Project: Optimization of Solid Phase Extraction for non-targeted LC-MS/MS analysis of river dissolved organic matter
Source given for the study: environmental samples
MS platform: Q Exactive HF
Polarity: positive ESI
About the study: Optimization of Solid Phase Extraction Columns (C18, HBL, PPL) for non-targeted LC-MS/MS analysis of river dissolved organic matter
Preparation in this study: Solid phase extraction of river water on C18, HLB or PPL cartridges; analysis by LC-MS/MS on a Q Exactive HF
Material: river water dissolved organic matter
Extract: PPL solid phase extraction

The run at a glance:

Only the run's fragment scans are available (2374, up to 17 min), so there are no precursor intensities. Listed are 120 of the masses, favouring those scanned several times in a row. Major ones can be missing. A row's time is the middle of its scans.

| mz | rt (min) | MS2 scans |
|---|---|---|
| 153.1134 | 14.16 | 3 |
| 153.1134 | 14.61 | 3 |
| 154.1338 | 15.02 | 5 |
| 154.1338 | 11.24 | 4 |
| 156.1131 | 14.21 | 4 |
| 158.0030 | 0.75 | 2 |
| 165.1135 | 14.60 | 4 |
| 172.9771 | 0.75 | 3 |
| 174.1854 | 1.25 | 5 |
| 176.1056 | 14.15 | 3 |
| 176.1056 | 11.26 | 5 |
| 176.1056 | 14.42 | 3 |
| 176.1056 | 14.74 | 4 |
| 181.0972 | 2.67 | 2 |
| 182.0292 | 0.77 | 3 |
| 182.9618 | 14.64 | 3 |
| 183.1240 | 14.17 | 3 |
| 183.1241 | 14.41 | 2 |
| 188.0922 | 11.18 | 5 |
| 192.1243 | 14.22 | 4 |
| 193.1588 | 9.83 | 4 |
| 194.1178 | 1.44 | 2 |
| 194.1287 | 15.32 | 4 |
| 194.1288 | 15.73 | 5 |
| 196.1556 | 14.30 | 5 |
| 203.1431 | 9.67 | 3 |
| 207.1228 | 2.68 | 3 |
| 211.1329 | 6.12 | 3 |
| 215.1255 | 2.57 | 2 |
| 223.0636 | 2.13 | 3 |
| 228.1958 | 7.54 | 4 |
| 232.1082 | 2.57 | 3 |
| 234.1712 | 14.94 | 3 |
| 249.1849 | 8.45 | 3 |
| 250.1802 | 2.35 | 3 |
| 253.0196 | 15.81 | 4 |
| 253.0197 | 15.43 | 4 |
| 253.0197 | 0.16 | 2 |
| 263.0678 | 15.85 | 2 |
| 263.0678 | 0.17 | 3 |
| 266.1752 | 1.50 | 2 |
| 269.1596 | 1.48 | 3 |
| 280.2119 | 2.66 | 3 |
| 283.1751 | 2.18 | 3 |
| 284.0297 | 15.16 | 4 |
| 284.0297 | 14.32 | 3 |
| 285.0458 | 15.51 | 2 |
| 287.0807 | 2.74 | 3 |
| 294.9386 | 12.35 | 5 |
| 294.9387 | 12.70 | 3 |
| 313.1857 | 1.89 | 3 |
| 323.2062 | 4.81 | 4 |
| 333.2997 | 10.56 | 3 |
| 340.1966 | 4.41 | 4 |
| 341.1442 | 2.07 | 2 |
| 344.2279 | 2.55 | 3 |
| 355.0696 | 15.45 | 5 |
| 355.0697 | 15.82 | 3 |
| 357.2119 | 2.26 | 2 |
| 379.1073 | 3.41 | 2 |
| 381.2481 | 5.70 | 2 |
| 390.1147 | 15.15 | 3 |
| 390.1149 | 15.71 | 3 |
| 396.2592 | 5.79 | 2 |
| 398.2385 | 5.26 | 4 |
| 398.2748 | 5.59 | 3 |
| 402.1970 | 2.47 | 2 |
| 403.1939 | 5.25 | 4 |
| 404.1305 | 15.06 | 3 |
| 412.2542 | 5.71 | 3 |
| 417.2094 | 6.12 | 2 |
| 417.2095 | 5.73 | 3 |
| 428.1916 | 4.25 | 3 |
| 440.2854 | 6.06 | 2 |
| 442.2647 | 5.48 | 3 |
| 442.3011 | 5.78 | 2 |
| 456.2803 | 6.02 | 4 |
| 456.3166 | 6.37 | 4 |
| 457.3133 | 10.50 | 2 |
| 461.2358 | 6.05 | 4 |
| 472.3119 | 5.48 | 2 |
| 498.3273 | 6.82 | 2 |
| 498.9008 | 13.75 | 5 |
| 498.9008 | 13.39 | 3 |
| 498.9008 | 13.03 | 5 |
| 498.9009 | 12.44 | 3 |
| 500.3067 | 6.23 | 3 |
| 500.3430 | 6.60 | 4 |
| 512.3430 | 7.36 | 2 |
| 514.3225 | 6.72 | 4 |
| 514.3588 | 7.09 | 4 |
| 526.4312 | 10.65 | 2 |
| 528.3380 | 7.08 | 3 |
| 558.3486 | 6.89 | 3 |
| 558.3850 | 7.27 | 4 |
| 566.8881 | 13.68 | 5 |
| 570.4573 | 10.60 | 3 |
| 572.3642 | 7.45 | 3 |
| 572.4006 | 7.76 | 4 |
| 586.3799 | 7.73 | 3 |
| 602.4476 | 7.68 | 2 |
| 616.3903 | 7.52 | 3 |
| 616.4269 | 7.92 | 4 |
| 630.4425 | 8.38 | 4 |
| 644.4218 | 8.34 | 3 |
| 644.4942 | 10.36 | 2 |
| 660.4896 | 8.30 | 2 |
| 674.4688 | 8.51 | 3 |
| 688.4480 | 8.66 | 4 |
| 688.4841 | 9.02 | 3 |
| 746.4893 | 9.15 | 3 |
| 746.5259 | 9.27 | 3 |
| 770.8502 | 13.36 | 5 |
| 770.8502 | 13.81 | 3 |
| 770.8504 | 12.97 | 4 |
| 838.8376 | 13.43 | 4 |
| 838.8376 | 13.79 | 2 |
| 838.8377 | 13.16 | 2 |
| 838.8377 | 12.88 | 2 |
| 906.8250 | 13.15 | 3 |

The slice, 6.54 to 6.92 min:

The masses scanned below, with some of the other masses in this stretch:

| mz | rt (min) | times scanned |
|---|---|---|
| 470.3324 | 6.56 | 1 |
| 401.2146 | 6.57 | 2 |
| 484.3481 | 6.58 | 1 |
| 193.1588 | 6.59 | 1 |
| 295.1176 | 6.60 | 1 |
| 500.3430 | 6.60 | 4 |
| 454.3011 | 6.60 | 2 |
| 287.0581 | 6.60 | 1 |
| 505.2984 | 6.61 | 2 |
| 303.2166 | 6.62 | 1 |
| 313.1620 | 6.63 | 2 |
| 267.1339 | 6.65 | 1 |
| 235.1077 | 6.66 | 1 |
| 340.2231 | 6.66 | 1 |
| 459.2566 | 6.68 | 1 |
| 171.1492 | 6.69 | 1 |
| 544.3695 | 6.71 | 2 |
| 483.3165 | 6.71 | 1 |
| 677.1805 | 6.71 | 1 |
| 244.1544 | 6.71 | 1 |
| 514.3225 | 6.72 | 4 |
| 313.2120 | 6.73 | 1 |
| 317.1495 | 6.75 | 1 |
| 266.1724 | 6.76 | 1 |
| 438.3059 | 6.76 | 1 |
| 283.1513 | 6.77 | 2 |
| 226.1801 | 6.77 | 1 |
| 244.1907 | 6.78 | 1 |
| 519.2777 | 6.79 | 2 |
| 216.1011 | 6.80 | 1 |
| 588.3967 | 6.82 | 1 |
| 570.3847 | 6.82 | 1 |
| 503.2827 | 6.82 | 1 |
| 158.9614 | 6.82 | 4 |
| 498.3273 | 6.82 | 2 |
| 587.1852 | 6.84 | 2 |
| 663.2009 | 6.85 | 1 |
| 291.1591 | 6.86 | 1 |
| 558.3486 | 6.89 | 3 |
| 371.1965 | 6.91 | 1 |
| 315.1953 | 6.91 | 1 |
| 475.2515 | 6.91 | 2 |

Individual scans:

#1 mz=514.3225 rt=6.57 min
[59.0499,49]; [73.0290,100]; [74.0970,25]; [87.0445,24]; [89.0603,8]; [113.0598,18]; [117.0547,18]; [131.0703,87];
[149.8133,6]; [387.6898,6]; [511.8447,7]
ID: Best ion formula, uncertain: C23H48NO11+. Class: Carboxylic acids and derivatives.
Assigned peaks: 131.0703 C6H11O3+; 117.0547 C5H9O3+; 113.0598 C6H9O2+; 89.0603 C4H9O2+; 87.0445 C4H7O2+; 73.0290 C3H5O2+; 59.0499 C3H7O+

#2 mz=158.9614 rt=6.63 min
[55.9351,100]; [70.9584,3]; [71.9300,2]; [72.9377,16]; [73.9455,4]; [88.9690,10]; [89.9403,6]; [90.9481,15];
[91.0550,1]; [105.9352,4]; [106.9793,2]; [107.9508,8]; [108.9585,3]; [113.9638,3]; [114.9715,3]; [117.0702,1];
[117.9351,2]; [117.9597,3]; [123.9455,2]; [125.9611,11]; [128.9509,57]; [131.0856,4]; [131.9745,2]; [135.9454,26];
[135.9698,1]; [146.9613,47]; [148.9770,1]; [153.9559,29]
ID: Reads as salt cluster ion.

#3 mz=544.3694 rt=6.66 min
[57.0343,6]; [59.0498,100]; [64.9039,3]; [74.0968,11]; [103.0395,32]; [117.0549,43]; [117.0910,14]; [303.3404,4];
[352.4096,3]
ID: Best ion formula, uncertain: C25H54NO11+.
Assigned peaks: 117.0910 C6H13O2+; 117.0549 C5H9O3+; 103.0395 C4H7O3+; 59.0498 C3H7O+; 57.0343 C3H5O+

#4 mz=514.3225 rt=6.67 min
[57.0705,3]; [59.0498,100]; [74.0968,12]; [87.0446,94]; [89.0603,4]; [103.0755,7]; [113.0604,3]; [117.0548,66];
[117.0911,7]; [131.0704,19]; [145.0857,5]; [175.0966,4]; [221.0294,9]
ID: Ion C23H48NO11+, likely [M+NH4]+ of C23H44O11; structure open.
Assigned peaks: 221.0294 C7H9O8+; 175.0966 C8H15O4+; 145.0857 C7H13O3+; 131.0704 C6H11O3+; 117.0911 C6H13O2+; 117.0548 C5H9O3+; 103.0755 C5H11O2+; 89.0603 C4H9O2+; 87.0446 C4H7O2+; 59.0498 C3H7O+

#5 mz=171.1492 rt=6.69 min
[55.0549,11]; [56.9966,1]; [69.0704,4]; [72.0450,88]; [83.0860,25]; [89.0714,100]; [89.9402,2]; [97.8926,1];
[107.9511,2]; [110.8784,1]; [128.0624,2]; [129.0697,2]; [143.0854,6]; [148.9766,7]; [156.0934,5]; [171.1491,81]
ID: Ion C9H19N2O+, likely [M+H]+ of C9H18N2O; structure open.
Assigned peaks: 171.1491 C9H19N2O+ (precursor); 89.0714 C3H9N2O+ (loss of C6H10); 83.0860 C6H11+ (loss of C3H8N2O); 72.0450 C3H6NO+ (loss of C6H13N); 69.0704 C5H9+ (loss of C4H10N2O); 55.0549 C4H7+ (loss of C5H12N2O)
Chance of each structure for C9H18N2O [M+H]+: 3-Cyclohexyl-1,1-dimethylurea, CN(C)C(=O)NC1CCCCC1, p=0.24; not listed, p=0.76

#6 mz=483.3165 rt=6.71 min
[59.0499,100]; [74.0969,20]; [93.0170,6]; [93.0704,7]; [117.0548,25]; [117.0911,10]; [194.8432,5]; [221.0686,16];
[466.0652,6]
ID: Best ion formula, uncertain: C23H47O10+. Another ion of the same compound would help confirm this.
Assigned peaks: 117.0911 C6H13O2+; 117.0548 C5H9O3+; 93.0704 C7H9+; 59.0499 C3H7O+

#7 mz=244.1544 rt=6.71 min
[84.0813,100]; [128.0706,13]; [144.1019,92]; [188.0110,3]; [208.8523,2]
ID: The ion is C12H22NO4+. Class: Piperidines.
Assigned peaks: 144.1019 C7H14NO2+ (loss of C5H8O2); 128.0706 C6H10NO2+ (loss of C6H12O2); 84.0813 C5H10N+ (loss of C7H12O4)

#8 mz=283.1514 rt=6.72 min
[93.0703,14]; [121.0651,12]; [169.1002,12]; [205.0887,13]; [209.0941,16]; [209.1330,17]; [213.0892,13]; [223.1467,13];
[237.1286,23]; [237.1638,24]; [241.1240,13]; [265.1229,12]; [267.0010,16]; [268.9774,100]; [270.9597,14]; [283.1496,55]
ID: By mass alone: 93.0703 C7H9+.

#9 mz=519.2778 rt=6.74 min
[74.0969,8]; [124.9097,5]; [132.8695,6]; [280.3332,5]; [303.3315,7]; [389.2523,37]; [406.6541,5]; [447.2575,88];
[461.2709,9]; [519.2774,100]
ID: Appears at about the same time as scan 4, and the two masses fit one molecule, C23H44O11, as [M+NH4]+ there and [M+Na]+ here. So this ion is probably C23H44NaO11+.
Assigned peaks: 519.2774 C23H44NaO11+ (precursor); 447.2575 C20H40NaO9+ (loss of C3H4O2); 389.2523 C18H38NaO7+ (loss of C5H6O4)

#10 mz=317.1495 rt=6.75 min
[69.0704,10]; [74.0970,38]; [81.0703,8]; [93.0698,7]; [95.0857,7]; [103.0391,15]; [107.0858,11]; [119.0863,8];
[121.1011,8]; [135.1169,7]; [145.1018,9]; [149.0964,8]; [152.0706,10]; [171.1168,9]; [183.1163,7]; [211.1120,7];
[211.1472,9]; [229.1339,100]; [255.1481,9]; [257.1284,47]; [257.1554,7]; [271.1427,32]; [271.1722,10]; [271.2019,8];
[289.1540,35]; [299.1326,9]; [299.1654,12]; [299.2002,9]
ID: Best ion formula, uncertain: C17H21N2O4+.
Assigned peaks: 257.1284 C15H17N2O2+ (loss of C2H4O2); 229.1339 C14H17N2O+ (loss of C3H4O3); 211.1120 C15H15O+ (loss of C2H6N2O3); 183.1163 C14H15+ (loss of C3H6N2O4); 171.1168 C13H15+ (loss of C4H6N2O4); 152.0706 C8H10NO2+ (loss of C9H11NO2); 149.0964 C10H13O+ (loss of C7H8N2O3); 145.1018 C11H13+ (loss of C6H8N2O4); 135.1169 C10H15+ (loss of C7H6N2O4); 121.1011 C9H13+ (loss of C8H8N2O4); 119.0863 C9H11+ (loss of C8H10N2O4); 107.0858 C8H11+; 103.0391 C4H7O3+; 95.0857 C7H11+; 93.0698 C7H9+; 81.0703 C6H9+; 74.0970 C4H12N+; 69.0704 C5H9+

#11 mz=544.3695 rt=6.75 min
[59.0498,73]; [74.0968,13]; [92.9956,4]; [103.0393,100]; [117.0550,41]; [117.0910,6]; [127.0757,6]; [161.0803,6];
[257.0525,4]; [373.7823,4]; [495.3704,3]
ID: Best ion formula, uncertain: C25H54NO11+.
Assigned peaks: 161.0803 C7H13O4+; 127.0757 C7H11O2+; 117.0910 C6H13O2+; 117.0550 C5H9O3+; 103.0393 C4H7O3+; 59.0498 C3H7O+

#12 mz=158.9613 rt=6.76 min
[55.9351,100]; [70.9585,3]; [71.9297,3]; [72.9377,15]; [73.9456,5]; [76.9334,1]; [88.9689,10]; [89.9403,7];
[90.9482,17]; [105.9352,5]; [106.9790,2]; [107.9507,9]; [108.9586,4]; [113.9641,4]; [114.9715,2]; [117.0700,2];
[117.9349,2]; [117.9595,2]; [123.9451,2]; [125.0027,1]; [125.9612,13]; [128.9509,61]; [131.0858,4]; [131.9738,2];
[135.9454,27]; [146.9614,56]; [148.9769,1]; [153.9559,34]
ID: Reads as inorganic or metal-containing ion.

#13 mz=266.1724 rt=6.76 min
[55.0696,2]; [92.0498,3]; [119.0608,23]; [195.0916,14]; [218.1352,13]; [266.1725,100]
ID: The ion is C13H25NNaO3+. Another ion of the same compound would help confirm this.

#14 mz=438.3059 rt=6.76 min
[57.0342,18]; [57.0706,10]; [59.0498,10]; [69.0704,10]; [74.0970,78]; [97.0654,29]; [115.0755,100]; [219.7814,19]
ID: By mass alone: 115.0755 C6H11O2+, 97.0654 C6H9O+, 69.0704 C5H9+.

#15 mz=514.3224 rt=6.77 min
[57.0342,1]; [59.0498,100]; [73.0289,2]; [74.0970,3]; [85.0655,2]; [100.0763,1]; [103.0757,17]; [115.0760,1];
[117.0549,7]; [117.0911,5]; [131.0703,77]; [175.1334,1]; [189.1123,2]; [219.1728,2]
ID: Ion C23H48NO11+, likely [M+NH4]+ of C23H44O11; structure open.
Assigned peaks: 131.0703 C6H11O3+; 117.0911 C6H13O2+; 117.0549 C5H9O3+; 103.0757 C5H11O2+; 59.0498 C3H7O+

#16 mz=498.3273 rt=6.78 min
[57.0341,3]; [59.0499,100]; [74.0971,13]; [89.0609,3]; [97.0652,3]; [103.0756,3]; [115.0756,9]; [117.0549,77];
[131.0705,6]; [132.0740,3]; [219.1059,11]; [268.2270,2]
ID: Best ion formula, uncertain: C23H48NO10+.
Assigned peaks: 131.0705 C6H11O3+; 117.0549 C5H9O3+; 115.0756 C6H11O2+; 59.0499 C3H7O+

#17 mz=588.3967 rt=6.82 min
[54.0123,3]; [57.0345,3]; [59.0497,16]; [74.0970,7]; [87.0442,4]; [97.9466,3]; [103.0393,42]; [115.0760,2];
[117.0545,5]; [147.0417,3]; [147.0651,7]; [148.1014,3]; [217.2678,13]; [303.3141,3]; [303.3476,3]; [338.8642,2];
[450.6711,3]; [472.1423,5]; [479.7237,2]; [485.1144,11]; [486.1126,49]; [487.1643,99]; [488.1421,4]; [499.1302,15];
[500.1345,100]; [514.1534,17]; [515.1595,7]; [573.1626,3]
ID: Best ion formula, uncertain: C27H58NO12+. This scan alone may not settle the call.

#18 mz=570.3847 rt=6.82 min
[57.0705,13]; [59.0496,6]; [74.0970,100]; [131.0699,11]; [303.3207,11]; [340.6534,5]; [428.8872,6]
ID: Best ion formula, uncertain: C27H56NO11+. Another ion of the same compound would help confirm this.
Assigned peaks: 131.0699 C6H11O3+; 74.0970 C4H12N+; 59.0496 C3H7O+; 57.0705 C4H9+

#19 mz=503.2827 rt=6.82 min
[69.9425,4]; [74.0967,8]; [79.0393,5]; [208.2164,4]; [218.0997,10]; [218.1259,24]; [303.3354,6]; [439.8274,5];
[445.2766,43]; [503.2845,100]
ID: By mass alone: 79.0393 C2H7O3+, 74.0967 C4H12N+.

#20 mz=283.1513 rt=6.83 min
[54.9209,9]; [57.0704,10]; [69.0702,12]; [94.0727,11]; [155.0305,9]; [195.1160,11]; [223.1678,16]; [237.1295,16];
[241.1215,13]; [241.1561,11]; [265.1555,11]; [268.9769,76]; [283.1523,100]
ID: By mass alone: 69.0702 C5H9+, 57.0704 C4H9+.

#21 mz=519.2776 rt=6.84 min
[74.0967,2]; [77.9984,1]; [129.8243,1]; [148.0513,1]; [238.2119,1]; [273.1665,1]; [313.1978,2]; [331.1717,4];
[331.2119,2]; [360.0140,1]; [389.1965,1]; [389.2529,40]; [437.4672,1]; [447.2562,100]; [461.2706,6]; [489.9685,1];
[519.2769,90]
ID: Comes out with scan 4, and together they fit one molecule, C23H44O11, as [M+NH4]+ there and [M+Na]+ here. That would make the ion C23H44NaO11+.
Assigned peaks: 519.2769 C23H44NaO11+ (precursor); 447.2562 C20H40NaO9+ (loss of C3H4O2); 389.2529 C20H37O7+ (loss of C3H7NaO4)

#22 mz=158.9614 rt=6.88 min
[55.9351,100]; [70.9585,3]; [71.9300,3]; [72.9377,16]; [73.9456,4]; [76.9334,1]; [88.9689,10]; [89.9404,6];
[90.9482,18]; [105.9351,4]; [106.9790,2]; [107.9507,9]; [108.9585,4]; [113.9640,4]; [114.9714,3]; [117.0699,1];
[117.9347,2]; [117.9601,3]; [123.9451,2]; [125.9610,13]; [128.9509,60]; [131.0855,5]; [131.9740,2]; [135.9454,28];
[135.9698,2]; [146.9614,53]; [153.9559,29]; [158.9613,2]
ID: Reads as salt cluster ion.

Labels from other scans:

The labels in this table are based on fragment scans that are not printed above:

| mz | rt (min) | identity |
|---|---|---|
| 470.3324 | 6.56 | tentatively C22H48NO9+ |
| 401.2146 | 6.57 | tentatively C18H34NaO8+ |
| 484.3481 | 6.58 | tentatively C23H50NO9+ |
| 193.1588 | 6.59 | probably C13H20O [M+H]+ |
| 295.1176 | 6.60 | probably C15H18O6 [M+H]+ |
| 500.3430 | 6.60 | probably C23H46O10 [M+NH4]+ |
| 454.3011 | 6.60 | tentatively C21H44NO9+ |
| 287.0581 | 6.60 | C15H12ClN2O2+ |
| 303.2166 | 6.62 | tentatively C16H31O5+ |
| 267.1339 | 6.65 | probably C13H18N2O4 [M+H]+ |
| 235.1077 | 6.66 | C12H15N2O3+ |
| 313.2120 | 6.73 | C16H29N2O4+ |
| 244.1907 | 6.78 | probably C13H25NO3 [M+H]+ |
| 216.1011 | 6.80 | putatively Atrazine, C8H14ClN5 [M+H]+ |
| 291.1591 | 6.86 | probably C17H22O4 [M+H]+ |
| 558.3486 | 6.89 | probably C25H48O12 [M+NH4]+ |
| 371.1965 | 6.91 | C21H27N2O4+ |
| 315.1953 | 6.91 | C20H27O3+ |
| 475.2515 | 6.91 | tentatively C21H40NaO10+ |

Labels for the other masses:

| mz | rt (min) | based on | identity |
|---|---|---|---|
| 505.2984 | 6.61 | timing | probably [M+Na]+ of the molecule that gives 500.3430 (C23H46O10) |
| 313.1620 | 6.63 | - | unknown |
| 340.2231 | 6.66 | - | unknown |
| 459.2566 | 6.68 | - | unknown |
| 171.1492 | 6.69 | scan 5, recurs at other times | probably C9H18N2O [M+H]+ (perhaps background, or a peak's tail) |
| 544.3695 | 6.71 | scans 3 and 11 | tentatively C25H54NO11+ |
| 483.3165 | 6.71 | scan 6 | tentatively C23H47O10+ |
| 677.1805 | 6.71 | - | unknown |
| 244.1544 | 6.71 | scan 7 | C12H22NO4+ |
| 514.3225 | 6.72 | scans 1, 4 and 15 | probably C23H44O11 [M+NH4]+ |
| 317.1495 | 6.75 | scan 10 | tentatively C17H21N2O4+ |
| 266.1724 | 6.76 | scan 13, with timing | probably [M+Na]+ of the molecule that gives 244.1907 (C13H25NO3) |
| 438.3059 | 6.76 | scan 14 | unknown |
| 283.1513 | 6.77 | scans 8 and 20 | unknown |
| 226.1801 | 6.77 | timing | probably [M+H-H2O]+ of the molecule that gives 244.1907 (C13H25NO3) |
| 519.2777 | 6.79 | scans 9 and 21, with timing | probably [M+Na]+ of the molecule that gives 514.3225 (C23H44O11) |
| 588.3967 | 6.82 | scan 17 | tentatively C27H58NO12+ |
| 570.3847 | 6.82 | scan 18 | tentatively C27H56NO11+ |
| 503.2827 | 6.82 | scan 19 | unknown |
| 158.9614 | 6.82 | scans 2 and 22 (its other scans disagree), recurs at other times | probably a salt cluster ion (perhaps background, or a peak's tail) |
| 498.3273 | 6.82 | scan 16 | tentatively C23H48NO10+ |
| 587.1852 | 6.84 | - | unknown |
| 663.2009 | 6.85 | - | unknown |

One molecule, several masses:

- At 6.60 min, 2 masses probably come from one molecule, C23H46O10: 500.3430 [M+NH4]+ and 505.2984 [M+Na]+.
- At 6.72 min, 2 masses probably come from one molecule, C23H44O11: 514.3225 [M+NH4]+ and 519.2777 [M+Na]+.
- At 6.78 min, 3 masses probably come from one molecule, C13H25NO3: 244.1907 [M+H]+, 266.1724 [M+Na]+ and 226.1801 [M+H-H2O]+.